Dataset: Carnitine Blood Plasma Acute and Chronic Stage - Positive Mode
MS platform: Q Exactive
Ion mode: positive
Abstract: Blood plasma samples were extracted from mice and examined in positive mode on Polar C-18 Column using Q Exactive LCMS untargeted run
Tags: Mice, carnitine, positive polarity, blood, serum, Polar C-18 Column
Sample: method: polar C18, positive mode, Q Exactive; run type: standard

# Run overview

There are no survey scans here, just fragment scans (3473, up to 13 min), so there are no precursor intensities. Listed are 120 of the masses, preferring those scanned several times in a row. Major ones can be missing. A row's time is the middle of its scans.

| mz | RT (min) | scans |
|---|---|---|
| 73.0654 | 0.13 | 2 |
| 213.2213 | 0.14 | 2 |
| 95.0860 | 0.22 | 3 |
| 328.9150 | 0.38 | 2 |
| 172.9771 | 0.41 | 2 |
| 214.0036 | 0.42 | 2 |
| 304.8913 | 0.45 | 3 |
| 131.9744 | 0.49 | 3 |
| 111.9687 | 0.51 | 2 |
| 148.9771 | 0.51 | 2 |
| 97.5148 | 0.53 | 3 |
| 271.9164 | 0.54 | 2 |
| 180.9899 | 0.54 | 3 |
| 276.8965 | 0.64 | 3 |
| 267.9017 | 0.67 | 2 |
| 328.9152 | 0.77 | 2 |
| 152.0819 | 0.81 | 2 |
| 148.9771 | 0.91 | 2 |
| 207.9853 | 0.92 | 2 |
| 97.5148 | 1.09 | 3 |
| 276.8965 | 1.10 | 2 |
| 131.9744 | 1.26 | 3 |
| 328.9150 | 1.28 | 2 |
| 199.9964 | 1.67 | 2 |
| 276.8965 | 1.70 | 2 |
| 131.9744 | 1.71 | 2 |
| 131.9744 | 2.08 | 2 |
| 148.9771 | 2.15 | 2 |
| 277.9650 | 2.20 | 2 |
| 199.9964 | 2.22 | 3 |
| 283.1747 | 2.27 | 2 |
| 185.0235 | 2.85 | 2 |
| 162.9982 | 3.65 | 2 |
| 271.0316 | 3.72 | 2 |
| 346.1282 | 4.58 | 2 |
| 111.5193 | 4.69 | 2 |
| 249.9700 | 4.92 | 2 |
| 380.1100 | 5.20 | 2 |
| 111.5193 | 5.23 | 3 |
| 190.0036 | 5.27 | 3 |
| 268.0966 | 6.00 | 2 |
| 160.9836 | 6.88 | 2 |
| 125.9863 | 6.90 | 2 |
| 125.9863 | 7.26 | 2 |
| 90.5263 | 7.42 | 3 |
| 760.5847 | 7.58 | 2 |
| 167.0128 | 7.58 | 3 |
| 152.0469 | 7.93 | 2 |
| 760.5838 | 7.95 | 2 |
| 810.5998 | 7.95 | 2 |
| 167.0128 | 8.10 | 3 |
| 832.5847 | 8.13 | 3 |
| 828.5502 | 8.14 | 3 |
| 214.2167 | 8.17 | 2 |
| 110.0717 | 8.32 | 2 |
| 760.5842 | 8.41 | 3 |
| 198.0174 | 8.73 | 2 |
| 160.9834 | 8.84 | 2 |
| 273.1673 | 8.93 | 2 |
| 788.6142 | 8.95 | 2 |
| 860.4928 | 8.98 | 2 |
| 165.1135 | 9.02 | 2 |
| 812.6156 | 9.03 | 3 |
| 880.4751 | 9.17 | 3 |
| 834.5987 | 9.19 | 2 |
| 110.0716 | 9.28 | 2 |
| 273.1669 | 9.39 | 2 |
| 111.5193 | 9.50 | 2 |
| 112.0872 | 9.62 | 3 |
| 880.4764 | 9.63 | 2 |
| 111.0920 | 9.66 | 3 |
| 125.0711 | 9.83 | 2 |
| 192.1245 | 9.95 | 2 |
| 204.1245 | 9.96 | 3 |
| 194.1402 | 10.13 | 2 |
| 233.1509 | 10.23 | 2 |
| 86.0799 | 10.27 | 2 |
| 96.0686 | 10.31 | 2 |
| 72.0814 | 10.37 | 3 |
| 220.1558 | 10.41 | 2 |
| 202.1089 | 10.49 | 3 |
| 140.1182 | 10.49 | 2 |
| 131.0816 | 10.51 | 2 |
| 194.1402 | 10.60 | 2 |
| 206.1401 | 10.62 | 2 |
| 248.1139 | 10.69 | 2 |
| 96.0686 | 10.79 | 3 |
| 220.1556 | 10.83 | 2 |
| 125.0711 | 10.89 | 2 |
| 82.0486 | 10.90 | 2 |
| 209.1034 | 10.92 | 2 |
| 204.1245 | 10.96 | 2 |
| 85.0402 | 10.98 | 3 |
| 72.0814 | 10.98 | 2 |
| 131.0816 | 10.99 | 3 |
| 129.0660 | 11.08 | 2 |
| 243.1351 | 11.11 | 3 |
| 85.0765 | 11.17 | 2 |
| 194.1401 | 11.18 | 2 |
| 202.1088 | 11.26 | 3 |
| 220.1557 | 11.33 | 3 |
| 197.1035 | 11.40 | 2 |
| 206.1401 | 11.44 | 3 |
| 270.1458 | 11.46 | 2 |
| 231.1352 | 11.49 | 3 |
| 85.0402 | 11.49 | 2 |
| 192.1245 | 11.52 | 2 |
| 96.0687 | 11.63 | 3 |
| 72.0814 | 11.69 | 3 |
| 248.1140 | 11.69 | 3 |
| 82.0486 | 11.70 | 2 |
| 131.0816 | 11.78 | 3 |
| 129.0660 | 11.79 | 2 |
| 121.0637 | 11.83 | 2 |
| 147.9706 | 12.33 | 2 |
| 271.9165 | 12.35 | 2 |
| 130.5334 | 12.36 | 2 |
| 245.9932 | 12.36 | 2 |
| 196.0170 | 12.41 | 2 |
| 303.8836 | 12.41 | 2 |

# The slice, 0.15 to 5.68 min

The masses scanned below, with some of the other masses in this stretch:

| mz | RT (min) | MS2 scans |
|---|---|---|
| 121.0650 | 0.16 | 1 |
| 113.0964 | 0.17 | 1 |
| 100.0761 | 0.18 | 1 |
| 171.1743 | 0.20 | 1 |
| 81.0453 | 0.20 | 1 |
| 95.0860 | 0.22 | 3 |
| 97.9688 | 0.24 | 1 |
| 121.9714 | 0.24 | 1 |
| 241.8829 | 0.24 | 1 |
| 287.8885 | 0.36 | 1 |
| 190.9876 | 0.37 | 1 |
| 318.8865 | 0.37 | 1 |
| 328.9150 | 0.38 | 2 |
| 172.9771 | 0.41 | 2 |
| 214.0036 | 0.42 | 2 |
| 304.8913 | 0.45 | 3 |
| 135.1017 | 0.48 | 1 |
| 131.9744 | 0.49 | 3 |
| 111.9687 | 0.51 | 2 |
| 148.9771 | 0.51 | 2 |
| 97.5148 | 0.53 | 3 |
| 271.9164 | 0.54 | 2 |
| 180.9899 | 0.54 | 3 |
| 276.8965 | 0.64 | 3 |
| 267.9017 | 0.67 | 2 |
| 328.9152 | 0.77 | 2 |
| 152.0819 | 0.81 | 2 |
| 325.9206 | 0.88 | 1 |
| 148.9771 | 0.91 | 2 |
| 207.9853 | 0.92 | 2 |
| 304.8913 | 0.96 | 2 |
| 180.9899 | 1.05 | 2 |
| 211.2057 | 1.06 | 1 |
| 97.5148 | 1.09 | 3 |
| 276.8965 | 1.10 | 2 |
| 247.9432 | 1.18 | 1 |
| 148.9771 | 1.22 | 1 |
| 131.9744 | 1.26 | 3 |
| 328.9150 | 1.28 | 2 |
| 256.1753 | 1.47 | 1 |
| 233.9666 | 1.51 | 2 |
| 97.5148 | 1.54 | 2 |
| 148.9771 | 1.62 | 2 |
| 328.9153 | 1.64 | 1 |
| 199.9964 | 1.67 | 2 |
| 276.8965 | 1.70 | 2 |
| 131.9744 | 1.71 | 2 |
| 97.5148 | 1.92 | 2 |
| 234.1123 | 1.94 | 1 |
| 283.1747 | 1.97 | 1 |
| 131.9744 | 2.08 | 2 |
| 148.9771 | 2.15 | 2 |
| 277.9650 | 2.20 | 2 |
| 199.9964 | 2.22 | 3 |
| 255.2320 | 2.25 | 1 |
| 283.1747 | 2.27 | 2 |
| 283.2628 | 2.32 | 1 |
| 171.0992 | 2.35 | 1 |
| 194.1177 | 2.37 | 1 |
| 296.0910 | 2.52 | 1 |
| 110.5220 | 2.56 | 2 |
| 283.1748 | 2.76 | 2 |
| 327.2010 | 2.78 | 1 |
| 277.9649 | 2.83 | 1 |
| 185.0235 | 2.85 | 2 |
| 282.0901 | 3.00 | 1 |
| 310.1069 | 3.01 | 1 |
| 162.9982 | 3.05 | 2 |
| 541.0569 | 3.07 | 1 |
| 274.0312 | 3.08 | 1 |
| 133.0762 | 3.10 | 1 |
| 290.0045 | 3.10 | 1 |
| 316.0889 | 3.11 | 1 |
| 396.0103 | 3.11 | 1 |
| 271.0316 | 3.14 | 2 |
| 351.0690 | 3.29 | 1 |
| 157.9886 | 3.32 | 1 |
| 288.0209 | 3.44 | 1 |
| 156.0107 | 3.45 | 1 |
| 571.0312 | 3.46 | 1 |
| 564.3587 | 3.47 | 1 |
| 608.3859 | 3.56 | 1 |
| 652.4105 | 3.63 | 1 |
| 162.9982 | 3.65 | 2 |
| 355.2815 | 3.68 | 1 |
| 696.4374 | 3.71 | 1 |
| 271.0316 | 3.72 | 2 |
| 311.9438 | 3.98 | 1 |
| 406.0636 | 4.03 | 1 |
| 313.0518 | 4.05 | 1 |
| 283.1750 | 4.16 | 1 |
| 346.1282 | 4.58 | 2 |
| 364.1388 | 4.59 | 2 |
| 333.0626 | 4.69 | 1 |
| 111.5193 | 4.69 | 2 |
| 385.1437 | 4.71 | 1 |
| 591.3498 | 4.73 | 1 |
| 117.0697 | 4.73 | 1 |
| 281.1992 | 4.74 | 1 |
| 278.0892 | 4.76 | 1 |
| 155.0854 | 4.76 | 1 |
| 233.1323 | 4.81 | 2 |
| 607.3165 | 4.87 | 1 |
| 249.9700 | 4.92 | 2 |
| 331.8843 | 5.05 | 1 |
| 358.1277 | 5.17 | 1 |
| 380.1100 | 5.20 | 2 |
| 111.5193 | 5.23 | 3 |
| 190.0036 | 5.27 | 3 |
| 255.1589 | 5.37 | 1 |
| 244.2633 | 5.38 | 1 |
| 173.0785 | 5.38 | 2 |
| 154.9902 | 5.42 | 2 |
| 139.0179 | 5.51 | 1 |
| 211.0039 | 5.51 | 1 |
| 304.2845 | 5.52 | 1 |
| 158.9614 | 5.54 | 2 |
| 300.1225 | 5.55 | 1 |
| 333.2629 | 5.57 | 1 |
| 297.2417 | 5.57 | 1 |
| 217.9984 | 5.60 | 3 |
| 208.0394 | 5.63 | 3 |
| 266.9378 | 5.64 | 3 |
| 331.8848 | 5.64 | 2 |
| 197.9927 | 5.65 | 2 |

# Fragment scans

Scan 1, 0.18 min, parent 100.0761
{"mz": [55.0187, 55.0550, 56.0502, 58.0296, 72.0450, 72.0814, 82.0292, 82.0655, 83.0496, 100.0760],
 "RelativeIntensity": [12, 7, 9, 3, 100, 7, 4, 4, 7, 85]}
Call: Likely formula C5H9NO ([M+H]+, ion C5H10NO+). (p = 0.83).
Ranked candidates for C5H9NO [M+H]+: Butyl isocyanate, CCCCN=C=O: 0.16 | 4-ethylazetidin-2-one, CCC1CC(=O)N1: 0.07 | something else: 0.77
Fragment ions: 100.0760 precursor | 83.0496 C5H7O+ (loss of NH3) | 72.0814 C4H10N+ (loss of CO) | 72.0450 C3H6NO+ (loss of C2H4) | 56.0502 C3H6N+ (loss of C2H4O) | 55.0550 C4H7+ (loss of CH3NO) | 55.0187 C3H3O+ (loss of C2H7N)

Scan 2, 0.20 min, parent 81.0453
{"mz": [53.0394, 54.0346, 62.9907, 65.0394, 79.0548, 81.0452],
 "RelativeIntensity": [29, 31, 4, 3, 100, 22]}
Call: Neutral losses: HCN to 54.0346. Fragments with one fitting formula: 54.0346 C3H4N+, 53.0394 C4H5+.

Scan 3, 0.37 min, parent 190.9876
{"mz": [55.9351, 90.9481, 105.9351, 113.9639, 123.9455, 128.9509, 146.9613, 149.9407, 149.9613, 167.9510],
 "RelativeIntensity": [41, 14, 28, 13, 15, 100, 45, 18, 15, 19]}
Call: Reads as inorganic or metal-containing ion. (p = 0.80)

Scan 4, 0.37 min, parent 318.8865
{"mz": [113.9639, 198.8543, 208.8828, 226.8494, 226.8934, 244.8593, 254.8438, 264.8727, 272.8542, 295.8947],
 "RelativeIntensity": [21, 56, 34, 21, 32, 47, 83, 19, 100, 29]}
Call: Reads as inorganic or metal-containing ion. (p = 0.80)

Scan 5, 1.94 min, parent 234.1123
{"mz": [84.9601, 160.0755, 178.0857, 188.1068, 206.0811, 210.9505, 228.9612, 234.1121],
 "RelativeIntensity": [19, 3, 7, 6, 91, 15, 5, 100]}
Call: Tentative composition C13H16NO3+. (p = 0.60).
Fragment ions: 234.1121 precursor | 206.0811 C11H12NO3+ (loss of C2H4) | 188.1068 C12H14NO+ (loss of CH2O2) | 178.0857 C10H12NO2+ (loss of C3H4O)

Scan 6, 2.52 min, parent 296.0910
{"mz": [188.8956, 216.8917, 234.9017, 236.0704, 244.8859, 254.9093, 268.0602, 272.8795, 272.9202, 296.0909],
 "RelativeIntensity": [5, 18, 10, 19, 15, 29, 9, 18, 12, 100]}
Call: Neutral losses: C2H4 to 268.0602, C2H4O2 to 236.0704.

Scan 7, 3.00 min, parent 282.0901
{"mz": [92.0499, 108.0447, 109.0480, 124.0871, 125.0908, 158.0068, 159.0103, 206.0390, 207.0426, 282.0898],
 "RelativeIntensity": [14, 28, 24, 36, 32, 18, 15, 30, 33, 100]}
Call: Fragments with one fitting formula: 124.0871 C6H10N3+, 108.0447 C6H6NO+, 92.0499 C6H6N+.

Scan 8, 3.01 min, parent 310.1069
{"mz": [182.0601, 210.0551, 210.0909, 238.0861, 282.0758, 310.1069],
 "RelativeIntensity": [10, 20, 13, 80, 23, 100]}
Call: Tentative composition C18H16NO4+. (p = 0.58).
Fragment ions: 310.1069 precursor | 282.0758 C16H12NO4+ (loss of C2H4) | 238.0861 C15H12NO2+ (loss of C3H4O2) | 210.0909 C14H12NO+ (loss of C4H4O3) | 210.0551 C13H8NO2+ (loss of C5H8O2) | 182.0601 C12H8NO+ (loss of C6H8O3)

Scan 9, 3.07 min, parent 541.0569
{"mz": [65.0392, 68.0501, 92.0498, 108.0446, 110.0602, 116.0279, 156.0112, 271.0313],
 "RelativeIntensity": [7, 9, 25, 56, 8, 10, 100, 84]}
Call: Possibly a dimer of the ion at 271.0313. Fragments with one fitting formula: 110.0602 C6H8NO+, 108.0446 C6H6NO+, 92.0498 C6H6N+, 68.0501 C4H6N+, 65.0392 C5H5+.

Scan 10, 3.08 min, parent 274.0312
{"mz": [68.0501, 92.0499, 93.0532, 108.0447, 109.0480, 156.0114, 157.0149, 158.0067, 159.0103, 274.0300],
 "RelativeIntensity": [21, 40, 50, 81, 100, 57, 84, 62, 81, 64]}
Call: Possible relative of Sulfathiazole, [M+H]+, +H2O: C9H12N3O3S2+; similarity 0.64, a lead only. Candidate ion formulas, none certain: C9H12N3O3S2+ 0.64. Top candidate: [M+H]+ of C9H11N3O3S2. Under C9H12N3O3S2+: fragments: 157.0149 C7H9S2+, 156.0114 C6H6NO2S+, 108.0447 C6H6NO+, 92.0499 C6H6N+, 68.0501 C4H6N+.

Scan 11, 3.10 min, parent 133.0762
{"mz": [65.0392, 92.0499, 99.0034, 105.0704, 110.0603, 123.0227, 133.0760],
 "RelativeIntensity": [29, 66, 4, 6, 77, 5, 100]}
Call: Tentative composition C8H9N2+. (p = 0.81).
Ranked candidates for C8H10N2O [M+H-H2O]+: 3-Aminoacetanilide, CC(=O)Nc1cccc(N)c1: 0.13 | 4`-Aminoacetanilide, CC(=O)Nc1ccc(N)cc1: 0.06 | something else: 0.81
Fragment ions: 133.0760 precursor | 92.0499 C6H6N+ (loss of C2H3N) | 65.0392 C5H5+ (loss of C3H4N2)

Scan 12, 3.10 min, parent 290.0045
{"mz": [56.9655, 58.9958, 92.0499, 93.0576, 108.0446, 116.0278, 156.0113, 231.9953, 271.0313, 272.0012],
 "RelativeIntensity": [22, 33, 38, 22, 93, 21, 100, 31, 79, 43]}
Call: Fragments with one fitting formula: 108.0446 C6H6NO+, 92.0499 C6H6N+.

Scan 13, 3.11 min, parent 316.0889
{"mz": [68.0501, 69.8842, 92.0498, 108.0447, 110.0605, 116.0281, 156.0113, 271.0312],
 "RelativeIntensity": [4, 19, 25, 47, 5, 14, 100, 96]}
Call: Neutral losses: C2H7N to 271.0312. Fragments with one fitting formula: 108.0447 C6H6NO+, 92.0498 C6H6N+.

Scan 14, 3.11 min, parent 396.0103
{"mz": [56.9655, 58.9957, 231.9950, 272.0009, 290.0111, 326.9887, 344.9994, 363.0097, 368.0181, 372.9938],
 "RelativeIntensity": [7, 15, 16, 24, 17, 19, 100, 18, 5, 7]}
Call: Candidate ion formulas, none certain: C15H11FN3O5S2+ 0.11.

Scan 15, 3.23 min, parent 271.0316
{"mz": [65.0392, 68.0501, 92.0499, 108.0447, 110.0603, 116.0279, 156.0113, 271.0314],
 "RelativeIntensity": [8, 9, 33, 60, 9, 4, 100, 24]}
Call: sulfamethizole, C9H10N4O2S2, [M+H]+, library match (level 2). SMILES c1cc(S(=O)(=O)Nc2nnc(C)s2)ccc1N.
Fragment ions: 271.0314 precursor | 156.0113 C6H6NO2S+ (piece *S(=O)(=O)c1ccc(N)cc1) | 116.0279 C3H6N3S+ (loss of C6H5NO2S) | 110.0603 C6H8NO+ (loss of C3H3N3OS2) | 108.0447 C6H6NO+ (loss of C3H5N3OS2) | 92.0499 C6H6N+ (piece *c1ccc(N)cc1) | 68.0501 C4H6N+ | 65.0392 C5H5+

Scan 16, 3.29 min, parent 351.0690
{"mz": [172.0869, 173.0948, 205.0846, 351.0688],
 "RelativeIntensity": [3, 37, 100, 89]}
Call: Candidate ion formulas, none certain: C14H16NaO9+ 0.31.

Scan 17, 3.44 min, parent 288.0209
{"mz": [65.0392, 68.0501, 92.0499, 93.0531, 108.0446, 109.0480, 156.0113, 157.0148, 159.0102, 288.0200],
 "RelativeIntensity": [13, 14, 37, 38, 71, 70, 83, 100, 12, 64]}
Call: The ion is C10H11ClN3O3S+. (p = 0.94).
Fragment ions: 288.0200 precursor | 159.0102 C4H5N3O2S+• | 156.0113 C6H6NO2S+ (loss of C4H5ClN2O) | 108.0446 C6H6NO+ (loss of C4H5ClN2O2S) | 92.0499 C6H6N+ (loss of C4H5ClN2O3S) | 68.0501 C4H6N+ | 65.0392 C5H5+

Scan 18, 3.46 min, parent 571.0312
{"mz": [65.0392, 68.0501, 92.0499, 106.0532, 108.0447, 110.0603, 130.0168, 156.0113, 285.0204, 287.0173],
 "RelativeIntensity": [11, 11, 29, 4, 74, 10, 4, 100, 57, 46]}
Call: Fragments with one fitting formula: 110.0603 C6H8NO+, 108.0447 C6H6NO+, 92.0499 C6H6N+, 68.0501 C4H6N+, 65.0392 C5H5+.

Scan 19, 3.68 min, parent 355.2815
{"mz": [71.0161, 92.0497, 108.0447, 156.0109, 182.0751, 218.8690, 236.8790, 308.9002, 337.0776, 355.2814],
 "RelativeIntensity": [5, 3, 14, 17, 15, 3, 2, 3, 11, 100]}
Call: Fragments with one fitting formula: 108.0447 C6H6NO+, 92.0497 C6H6N+.

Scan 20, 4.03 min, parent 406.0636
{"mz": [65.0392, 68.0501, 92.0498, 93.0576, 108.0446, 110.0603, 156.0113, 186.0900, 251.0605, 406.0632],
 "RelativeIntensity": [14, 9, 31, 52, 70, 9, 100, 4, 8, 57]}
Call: Tentatively Nc1ccc(S(=O)(=O)Nc2ccc(S(=O)(=O)Nc3ncccn3)cc2)cc1 (C16H15N5O4S2, [M+H]+). (p = 0.56).
Ranked candidates for C16H15N5O4S2 [M+H]+: Nc1ccc(S(=O)(=O)Nc2ccc(S(=O)(=O)Nc3ncccn3)cc2)cc1: 0.56 | something else: 0.44
Fragment ions: 406.0632 precursor | 251.0605 C10H11N4O2S+ (loss of C6H5NO2S) | 156.0113 C6H6NO2S+ | 110.0603 C6H8NO+ | 108.0446 C6H6NO+ | 93.0576 C6H7N+• | 92.0498 C6H6N+ | 68.0501 C4H6N+ | 65.0392 C5H5+

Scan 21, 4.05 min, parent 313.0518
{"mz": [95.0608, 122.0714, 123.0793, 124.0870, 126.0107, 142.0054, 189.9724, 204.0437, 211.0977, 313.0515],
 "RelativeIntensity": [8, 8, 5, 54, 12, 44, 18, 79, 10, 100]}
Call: The ion is C12H14ClN4O2S+. (p = 0.99). Likely class: Benzene and substituted derivatives.
Fragment ions: 313.0515 precursor | 211.0977 C12H11N4+ | 189.9724 C6H5ClNO2S+ (loss of C6H9N3) | 142.0054 C6H5ClNO+ (loss of C6H9N3OS) | 126.0107 C6H5ClN+ (loss of C6H9N3O2S) | 124.0870 C6H10N3+ (loss of C6H4ClNO2S) | 122.0714 C6H8N3+ (loss of C6H6ClNO2S) | 95.0608 C5H7N2+

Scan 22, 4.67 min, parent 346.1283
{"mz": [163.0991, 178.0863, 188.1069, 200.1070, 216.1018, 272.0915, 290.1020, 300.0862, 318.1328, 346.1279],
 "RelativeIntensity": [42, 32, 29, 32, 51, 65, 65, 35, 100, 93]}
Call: The ion is C18H20NO6+. (p = 0.99).
Fragment ions: 346.1279 precursor | 300.0862 C16H14NO5+ (loss of C2H6O) | 290.1020 C15H16NO5+ (loss of C3H4O) | 272.0915 C15H14NO4+ (loss of C3H6O2) | 216.1018 C13H14NO2+ (loss of C5H6O4) | 200.1070 C13H14NO+ (loss of C5H6O5) | 188.1069 C12H14NO+ (loss of C6H6O5) | 178.0863 C10H12NO2+ (loss of C8H8O4) | 163.0991 C10H13NO+•

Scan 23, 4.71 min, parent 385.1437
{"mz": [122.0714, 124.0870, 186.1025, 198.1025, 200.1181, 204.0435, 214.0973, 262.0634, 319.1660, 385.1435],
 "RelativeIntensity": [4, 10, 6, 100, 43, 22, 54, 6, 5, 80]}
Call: Likely formula C18H20N6O2S ([M+H]+, ion C18H21N6O2S+). (p = 0.97). Likely class: Benzene and substituted derivatives.
Ranked candidates for C18H20N6O2S [M+H]+: Cc1cc(C)nc(Nc2ccc(S(=O)(=O)Nc3nc(C)cc(C)n3)cc2)n1 (in silico): 0.23 | something else: 0.77
Fragment ions: 385.1435 precursor | 319.1660 C18H19N6+ (loss of H2O2S) | 214.0973 C12H12N3O+ (loss of C6H9N3OS) | 200.1181 C12H14N3+ (loss of C6H7N3O2S) | 186.1025 C11H12N3+ (loss of C7H9N3O2S) | 124.0870 C6H10N3+ | 122.0714 C6H8N3+

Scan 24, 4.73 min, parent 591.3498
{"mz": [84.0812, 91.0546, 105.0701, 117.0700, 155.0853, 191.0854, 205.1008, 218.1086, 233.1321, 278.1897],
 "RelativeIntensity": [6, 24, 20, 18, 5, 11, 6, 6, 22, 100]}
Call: Fragments with one fitting formula: 155.0853 C12H11+, 117.0700 C9H9+, 105.0701 C8H9+, 91.0546 C7H7+, 84.0812 C5H10N+. Possible markers: 91.0546 (benzyl or tropylium).

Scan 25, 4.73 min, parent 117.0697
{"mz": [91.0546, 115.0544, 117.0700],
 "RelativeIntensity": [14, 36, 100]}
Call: The ion is C9H9+.

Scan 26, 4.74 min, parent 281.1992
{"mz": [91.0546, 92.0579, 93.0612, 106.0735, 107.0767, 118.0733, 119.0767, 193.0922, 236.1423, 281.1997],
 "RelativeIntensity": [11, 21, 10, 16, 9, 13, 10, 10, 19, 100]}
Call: Neutral losses: C2H7N to 236.1423. Fragments with one fitting formula: 91.0546 C7H7+. Possible markers: 91.0546 (benzyl or tropylium).

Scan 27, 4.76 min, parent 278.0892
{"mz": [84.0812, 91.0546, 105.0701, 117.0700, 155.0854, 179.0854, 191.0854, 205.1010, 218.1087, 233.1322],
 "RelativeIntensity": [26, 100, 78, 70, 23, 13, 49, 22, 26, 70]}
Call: Fragments with one fitting formula: 155.0854 C12H11+, 117.0700 C9H9+, 105.0701 C8H9+, 91.0546 C7H7+, 84.0812 C5H10N+. Possible markers: 91.0546 (benzyl or tropylium), 84.0812 (lysine or pipecolate immonium).

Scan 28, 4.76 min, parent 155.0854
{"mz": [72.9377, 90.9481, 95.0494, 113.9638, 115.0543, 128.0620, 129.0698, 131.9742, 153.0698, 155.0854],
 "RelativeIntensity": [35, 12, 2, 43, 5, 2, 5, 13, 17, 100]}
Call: Tentative composition C12H11+. May be an in-source fragment.

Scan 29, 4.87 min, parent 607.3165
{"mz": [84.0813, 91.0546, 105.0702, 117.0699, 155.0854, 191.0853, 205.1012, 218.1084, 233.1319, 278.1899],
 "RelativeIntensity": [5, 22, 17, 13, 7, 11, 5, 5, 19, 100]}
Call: Fragments with one fitting formula: 155.0854 C12H11+, 117.0699 C9H9+, 105.0702 C8H9+, 91.0546 C7H7+, 84.0813 C5H10N+. Possible markers: 91.0546 (benzyl or tropylium).

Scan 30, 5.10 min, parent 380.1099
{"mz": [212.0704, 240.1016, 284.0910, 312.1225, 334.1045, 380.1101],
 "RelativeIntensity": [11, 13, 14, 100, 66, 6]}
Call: Tentative composition C19H19NNaO6+. This ion alone may not settle the call. (p = 0.89).
Fragment ions: 380.1101 precursor | 334.1045 C18H17NNaO4+ (loss of CH2O2) | 284.0910 C14H15NNaO4+ (loss of C5H4O2) | 240.1016 C15H14NO2+ (loss of C4H5NaO4) | 212.0704 C13H10NO2+ (loss of C6H9NaO4)

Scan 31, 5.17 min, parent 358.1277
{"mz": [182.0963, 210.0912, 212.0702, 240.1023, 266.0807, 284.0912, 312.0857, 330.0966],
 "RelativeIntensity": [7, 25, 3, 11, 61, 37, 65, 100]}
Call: Likely formula C19H19NO6 ([M+H]+, ion C19H20NO6+). (p = 0.86).
Ranked candidates for C19H19NO6 [M+H]+: CCOC(=O)c1cn2c(cc1=O)-c1cc3c(cc1CC2)OCC(O)CO3: 0.10 | something else: 0.90
Fragment ions: 330.0966 C17H16NO6+ (loss of C2H4) | 284.0912 C16H14NO4+ (loss of C3H6O2) | 266.0807 C16H12NO3+ (loss of C3H8O3) | 240.1023 C15H14NO2+ (loss of C4H6O4) | 210.0912 C14H12NO+ (loss of C5H8O5) | 182.0963 C13H12N+ (loss of C6H8O6)

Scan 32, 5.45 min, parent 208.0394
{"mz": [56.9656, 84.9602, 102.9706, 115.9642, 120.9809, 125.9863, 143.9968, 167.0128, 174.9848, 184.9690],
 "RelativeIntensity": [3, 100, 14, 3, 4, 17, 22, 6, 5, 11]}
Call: Reads as inorganic or metal-containing ion. (p = 0.80)

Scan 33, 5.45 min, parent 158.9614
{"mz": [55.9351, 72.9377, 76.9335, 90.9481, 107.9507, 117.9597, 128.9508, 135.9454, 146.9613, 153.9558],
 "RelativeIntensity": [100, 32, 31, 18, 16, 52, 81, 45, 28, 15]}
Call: Reads as salt cluster ion. (p = 0.80)

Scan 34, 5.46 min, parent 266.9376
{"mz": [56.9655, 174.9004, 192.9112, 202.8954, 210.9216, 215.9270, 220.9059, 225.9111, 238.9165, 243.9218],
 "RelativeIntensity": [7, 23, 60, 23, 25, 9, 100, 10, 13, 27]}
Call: Reads as inorganic or metal-containing ion. (p = 0.80)

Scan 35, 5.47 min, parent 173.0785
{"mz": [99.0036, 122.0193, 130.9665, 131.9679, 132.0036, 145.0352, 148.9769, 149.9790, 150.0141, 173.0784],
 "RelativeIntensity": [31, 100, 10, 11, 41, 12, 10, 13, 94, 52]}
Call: The ion is C6H14NaO4+. This ion alone may not settle the call. Some main peaks are unassigned, so the spectrum may be mixed.

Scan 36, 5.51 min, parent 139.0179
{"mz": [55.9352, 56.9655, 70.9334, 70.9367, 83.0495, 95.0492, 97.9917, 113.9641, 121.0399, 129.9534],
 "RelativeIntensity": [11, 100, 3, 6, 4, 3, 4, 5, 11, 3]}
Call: Probably not a sample metabolite as such: calcium adduct ion, CaC4H7N2O+. (p = 0.92)

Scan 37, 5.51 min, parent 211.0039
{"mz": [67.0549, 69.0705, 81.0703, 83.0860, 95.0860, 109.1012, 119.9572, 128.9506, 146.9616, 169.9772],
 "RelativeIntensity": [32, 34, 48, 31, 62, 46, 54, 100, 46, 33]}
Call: Unassigned.

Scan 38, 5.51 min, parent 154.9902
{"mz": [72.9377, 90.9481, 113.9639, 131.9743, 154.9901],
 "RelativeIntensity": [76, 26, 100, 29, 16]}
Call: Reads as inorganic or metal-containing ion. (p = 0.80)

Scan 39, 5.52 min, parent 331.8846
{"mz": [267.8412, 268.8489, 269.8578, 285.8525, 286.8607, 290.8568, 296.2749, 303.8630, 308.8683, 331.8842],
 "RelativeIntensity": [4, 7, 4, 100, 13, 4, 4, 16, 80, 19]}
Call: Reads as inorganic or metal-containing ion. (p = 0.80)

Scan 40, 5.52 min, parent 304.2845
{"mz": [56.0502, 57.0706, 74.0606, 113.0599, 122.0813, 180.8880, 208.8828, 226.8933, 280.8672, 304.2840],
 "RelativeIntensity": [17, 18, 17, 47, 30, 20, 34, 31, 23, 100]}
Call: [M+H]+ of C17H37NO3; a weak lead is N,N-bis(2-hydroxyethyl)tridecan-1-amine oxide, CCCCCCCCCCCCC[N+]([O-])(CCO)CCO or something close to it. (p = 0.54). Likely class: Organonitrogen compounds. A better scan would help confirm this.
Fragment ions: 304.2840 precursor | 122.0813 C4H12NO3+ (loss of C13H26) | 113.0599 C6H9O2+ | 74.0606 C3H8NO+ | 57.0706 C4H9+ | 56.0502 C3H6N+

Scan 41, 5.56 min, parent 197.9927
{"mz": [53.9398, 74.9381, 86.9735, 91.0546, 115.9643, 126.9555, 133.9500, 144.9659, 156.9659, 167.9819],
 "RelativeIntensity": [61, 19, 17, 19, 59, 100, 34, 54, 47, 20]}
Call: Reads as inorganic or metal-containing ion. (p = 0.80)

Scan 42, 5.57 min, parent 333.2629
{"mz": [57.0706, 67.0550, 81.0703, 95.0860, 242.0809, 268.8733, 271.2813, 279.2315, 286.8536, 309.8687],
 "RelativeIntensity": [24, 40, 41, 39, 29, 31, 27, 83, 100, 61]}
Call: Likely formula C18H36O5 ([M+H]+, ion C18H37O5+).

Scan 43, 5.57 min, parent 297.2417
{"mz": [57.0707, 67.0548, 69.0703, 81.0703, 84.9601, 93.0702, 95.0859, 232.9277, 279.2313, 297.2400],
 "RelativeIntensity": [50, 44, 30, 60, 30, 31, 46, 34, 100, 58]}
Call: Neutral losses: H2O to 279.2313. Fragments with one fitting formula: 95.0859 C7H11+, 93.0702 C7H9+, 81.0703 C6H9+, 69.0703 C5H9+, 67.0548 C5H7+, 57.0707 C4H9+.

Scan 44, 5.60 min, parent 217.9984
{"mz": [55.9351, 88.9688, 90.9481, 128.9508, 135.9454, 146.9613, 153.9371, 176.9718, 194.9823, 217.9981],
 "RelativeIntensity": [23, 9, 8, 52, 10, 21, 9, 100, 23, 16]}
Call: Reads as inorganic or metal-containing ion. (p = 0.80)

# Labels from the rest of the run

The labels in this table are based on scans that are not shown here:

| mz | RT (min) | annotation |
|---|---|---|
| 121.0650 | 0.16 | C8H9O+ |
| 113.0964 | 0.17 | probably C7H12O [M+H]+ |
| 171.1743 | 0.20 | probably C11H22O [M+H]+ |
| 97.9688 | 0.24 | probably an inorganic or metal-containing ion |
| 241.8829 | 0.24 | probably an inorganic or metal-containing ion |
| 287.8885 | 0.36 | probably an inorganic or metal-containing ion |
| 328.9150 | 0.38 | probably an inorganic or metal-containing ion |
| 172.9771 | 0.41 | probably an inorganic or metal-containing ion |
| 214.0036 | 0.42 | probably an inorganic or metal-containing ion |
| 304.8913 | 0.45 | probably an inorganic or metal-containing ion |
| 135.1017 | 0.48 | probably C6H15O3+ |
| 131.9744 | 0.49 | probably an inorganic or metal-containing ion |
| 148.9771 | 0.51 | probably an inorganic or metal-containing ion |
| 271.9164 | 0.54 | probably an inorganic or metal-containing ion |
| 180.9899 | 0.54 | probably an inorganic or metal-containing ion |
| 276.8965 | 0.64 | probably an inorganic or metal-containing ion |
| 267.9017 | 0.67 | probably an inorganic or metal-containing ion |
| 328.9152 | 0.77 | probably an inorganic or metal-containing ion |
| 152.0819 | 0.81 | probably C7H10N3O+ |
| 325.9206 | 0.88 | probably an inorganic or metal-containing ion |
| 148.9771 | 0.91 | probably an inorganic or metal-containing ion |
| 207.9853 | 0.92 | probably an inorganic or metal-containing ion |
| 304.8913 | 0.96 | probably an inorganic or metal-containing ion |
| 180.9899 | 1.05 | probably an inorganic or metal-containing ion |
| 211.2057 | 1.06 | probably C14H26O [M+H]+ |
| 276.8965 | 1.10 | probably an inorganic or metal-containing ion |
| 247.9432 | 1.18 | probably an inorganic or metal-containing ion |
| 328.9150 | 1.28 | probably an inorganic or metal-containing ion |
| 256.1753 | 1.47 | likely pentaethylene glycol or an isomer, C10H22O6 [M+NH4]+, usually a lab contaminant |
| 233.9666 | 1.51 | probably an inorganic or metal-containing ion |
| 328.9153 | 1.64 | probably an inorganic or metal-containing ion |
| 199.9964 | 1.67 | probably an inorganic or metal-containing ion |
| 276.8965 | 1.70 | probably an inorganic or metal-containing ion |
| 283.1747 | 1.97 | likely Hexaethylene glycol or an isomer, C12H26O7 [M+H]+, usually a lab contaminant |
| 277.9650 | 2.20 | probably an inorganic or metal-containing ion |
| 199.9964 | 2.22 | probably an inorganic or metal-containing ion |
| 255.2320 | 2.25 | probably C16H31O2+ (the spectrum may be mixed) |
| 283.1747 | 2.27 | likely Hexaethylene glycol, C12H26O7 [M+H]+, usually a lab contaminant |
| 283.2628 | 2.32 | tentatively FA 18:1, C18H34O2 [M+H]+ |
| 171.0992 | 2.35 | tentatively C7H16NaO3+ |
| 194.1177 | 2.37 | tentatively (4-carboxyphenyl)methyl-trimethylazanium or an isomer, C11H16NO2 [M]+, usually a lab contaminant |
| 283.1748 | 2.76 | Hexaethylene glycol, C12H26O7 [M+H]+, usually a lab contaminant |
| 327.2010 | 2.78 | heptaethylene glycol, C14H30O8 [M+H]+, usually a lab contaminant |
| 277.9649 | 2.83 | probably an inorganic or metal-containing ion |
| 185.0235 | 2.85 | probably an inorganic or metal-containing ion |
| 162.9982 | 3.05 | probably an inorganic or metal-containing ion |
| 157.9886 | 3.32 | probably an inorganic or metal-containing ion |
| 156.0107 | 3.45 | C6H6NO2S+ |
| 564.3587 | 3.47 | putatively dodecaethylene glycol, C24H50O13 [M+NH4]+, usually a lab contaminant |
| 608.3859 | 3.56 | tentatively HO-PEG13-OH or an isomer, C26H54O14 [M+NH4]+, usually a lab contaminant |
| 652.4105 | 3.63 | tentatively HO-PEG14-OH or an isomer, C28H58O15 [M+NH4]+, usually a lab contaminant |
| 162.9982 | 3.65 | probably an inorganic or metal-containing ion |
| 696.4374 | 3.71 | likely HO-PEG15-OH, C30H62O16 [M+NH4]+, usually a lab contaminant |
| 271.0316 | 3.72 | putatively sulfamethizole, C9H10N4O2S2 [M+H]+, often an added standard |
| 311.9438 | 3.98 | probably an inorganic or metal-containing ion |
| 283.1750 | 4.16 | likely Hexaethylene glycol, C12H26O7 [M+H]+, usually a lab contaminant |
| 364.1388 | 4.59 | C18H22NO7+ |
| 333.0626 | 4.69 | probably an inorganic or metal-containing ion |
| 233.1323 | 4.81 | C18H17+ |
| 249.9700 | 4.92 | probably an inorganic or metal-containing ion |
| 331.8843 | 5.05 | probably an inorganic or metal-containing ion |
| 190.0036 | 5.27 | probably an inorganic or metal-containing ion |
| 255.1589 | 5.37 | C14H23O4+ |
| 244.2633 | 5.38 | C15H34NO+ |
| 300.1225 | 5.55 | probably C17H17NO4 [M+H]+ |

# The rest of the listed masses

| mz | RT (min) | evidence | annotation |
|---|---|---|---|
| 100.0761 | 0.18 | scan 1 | probably C5H9NO [M+H]+ |
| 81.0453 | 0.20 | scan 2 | unknown |
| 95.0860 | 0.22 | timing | probably [M+H-H2O]+ of the molecule that gives 113.0964 (C7H12O) |
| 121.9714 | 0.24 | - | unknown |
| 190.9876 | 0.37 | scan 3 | probably an inorganic or metal-containing ion |
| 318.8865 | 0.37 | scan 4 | probably an inorganic or metal-containing ion |
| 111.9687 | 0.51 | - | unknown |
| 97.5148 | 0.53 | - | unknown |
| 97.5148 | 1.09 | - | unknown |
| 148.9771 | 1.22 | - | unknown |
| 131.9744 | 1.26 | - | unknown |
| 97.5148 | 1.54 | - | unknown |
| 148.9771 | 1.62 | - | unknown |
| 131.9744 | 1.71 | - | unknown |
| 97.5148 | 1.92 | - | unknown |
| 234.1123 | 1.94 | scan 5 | tentatively C13H16NO3+ |
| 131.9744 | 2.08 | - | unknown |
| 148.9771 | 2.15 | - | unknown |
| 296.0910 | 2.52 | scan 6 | unknown |
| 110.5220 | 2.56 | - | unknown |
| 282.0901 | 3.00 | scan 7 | unknown |
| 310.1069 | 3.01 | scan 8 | tentatively C18H16NO4+ |
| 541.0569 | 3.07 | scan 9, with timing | probably [2M+H]+ of the molecule that gives 271.0316 (putatively sulfamethizole), often an added standard |
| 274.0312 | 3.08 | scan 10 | unknown |
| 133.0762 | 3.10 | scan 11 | tentatively C8H9N2+ |
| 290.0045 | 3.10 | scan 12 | unknown |
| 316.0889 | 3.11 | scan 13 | unknown |
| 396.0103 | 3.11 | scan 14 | unknown |
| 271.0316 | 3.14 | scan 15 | putatively sulfamethizole, C9H10N4O2S2 [M+H]+, often an added standard |
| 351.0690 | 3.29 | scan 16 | unknown |
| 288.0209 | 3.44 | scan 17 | C10H11ClN3O3S+ |
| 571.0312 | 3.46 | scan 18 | unknown |
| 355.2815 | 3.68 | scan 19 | unknown |
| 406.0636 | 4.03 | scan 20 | tentatively Nc1ccc(S(=O)(=O)Nc2ccc(S(=O)(=O)Nc3ncccn3)cc2)cc1, C16H15N5O4S2 [M+H]+ |
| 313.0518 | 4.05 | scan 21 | C12H14ClN4O2S+ |
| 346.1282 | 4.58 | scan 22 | C18H20NO6+ |
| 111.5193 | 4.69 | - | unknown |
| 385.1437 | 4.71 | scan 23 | probably C18H20N6O2S [M+H]+ |
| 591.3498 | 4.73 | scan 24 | unknown |
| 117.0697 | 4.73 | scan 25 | probably C9H9+ |
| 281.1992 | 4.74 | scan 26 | unknown |
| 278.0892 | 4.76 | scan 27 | unknown |
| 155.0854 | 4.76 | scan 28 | tentatively C12H11+ |
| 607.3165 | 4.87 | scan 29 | unknown |
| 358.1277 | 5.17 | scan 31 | probably C19H19NO6 [M+H]+ |
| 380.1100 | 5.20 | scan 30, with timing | probably [M+Na]+ of the molecule that gives 358.1277 (C19H19NO6) |
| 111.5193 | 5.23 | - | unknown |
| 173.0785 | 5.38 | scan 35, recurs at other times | probably C6H14NaO4+ (the spectrum may be mixed) (perhaps background, or a peak's tail) |
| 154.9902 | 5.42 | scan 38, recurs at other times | probably an inorganic or metal-containing ion (perhaps background, or a peak's tail) |
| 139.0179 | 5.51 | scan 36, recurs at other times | probably a calcium adduct ion (perhaps background, or a peak's tail) |
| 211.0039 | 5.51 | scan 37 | unknown |
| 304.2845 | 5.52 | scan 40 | tentatively N,N-bis(2-hydroxyethyl)tridecan-1-amine oxide or an isomer, C17H37NO3 [M+H]+, usually a lab contaminant |
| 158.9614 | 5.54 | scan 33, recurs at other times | probably a salt cluster ion (perhaps background, or a peak's tail) |
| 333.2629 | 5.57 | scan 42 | probably C18H36O5 [M+H]+ |
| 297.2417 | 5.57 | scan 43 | unknown |
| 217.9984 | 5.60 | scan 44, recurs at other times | probably an inorganic or metal-containing ion (perhaps background, or a peak's tail) |
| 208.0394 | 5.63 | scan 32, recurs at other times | probably an inorganic or metal-containing ion (perhaps background, or a peak's tail) |
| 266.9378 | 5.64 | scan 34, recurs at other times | probably an inorganic or metal-containing ion (perhaps background, or a peak's tail) |
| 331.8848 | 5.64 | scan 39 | probably an inorganic or metal-containing ion |
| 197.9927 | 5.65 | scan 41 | probably an inorganic or metal-containing ion |

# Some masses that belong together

- At 0.17 min, 2 masses probably come from one molecule, C7H12O: 113.0964 [M+H]+ and 95.0860 [M+H-H2O]+.
- At 3.14 min, 2 masses probably come from one molecule, putatively sulfamethizole (C9H10N4O2S2), often an added standard: 271.0316 [M+H]+ and 541.0569 [2M+H]+.
- At 5.17 min, 2 masses probably come from one molecule, C19H19NO6: 358.1277 [M+H]+ and 380.1100 [M+Na]+.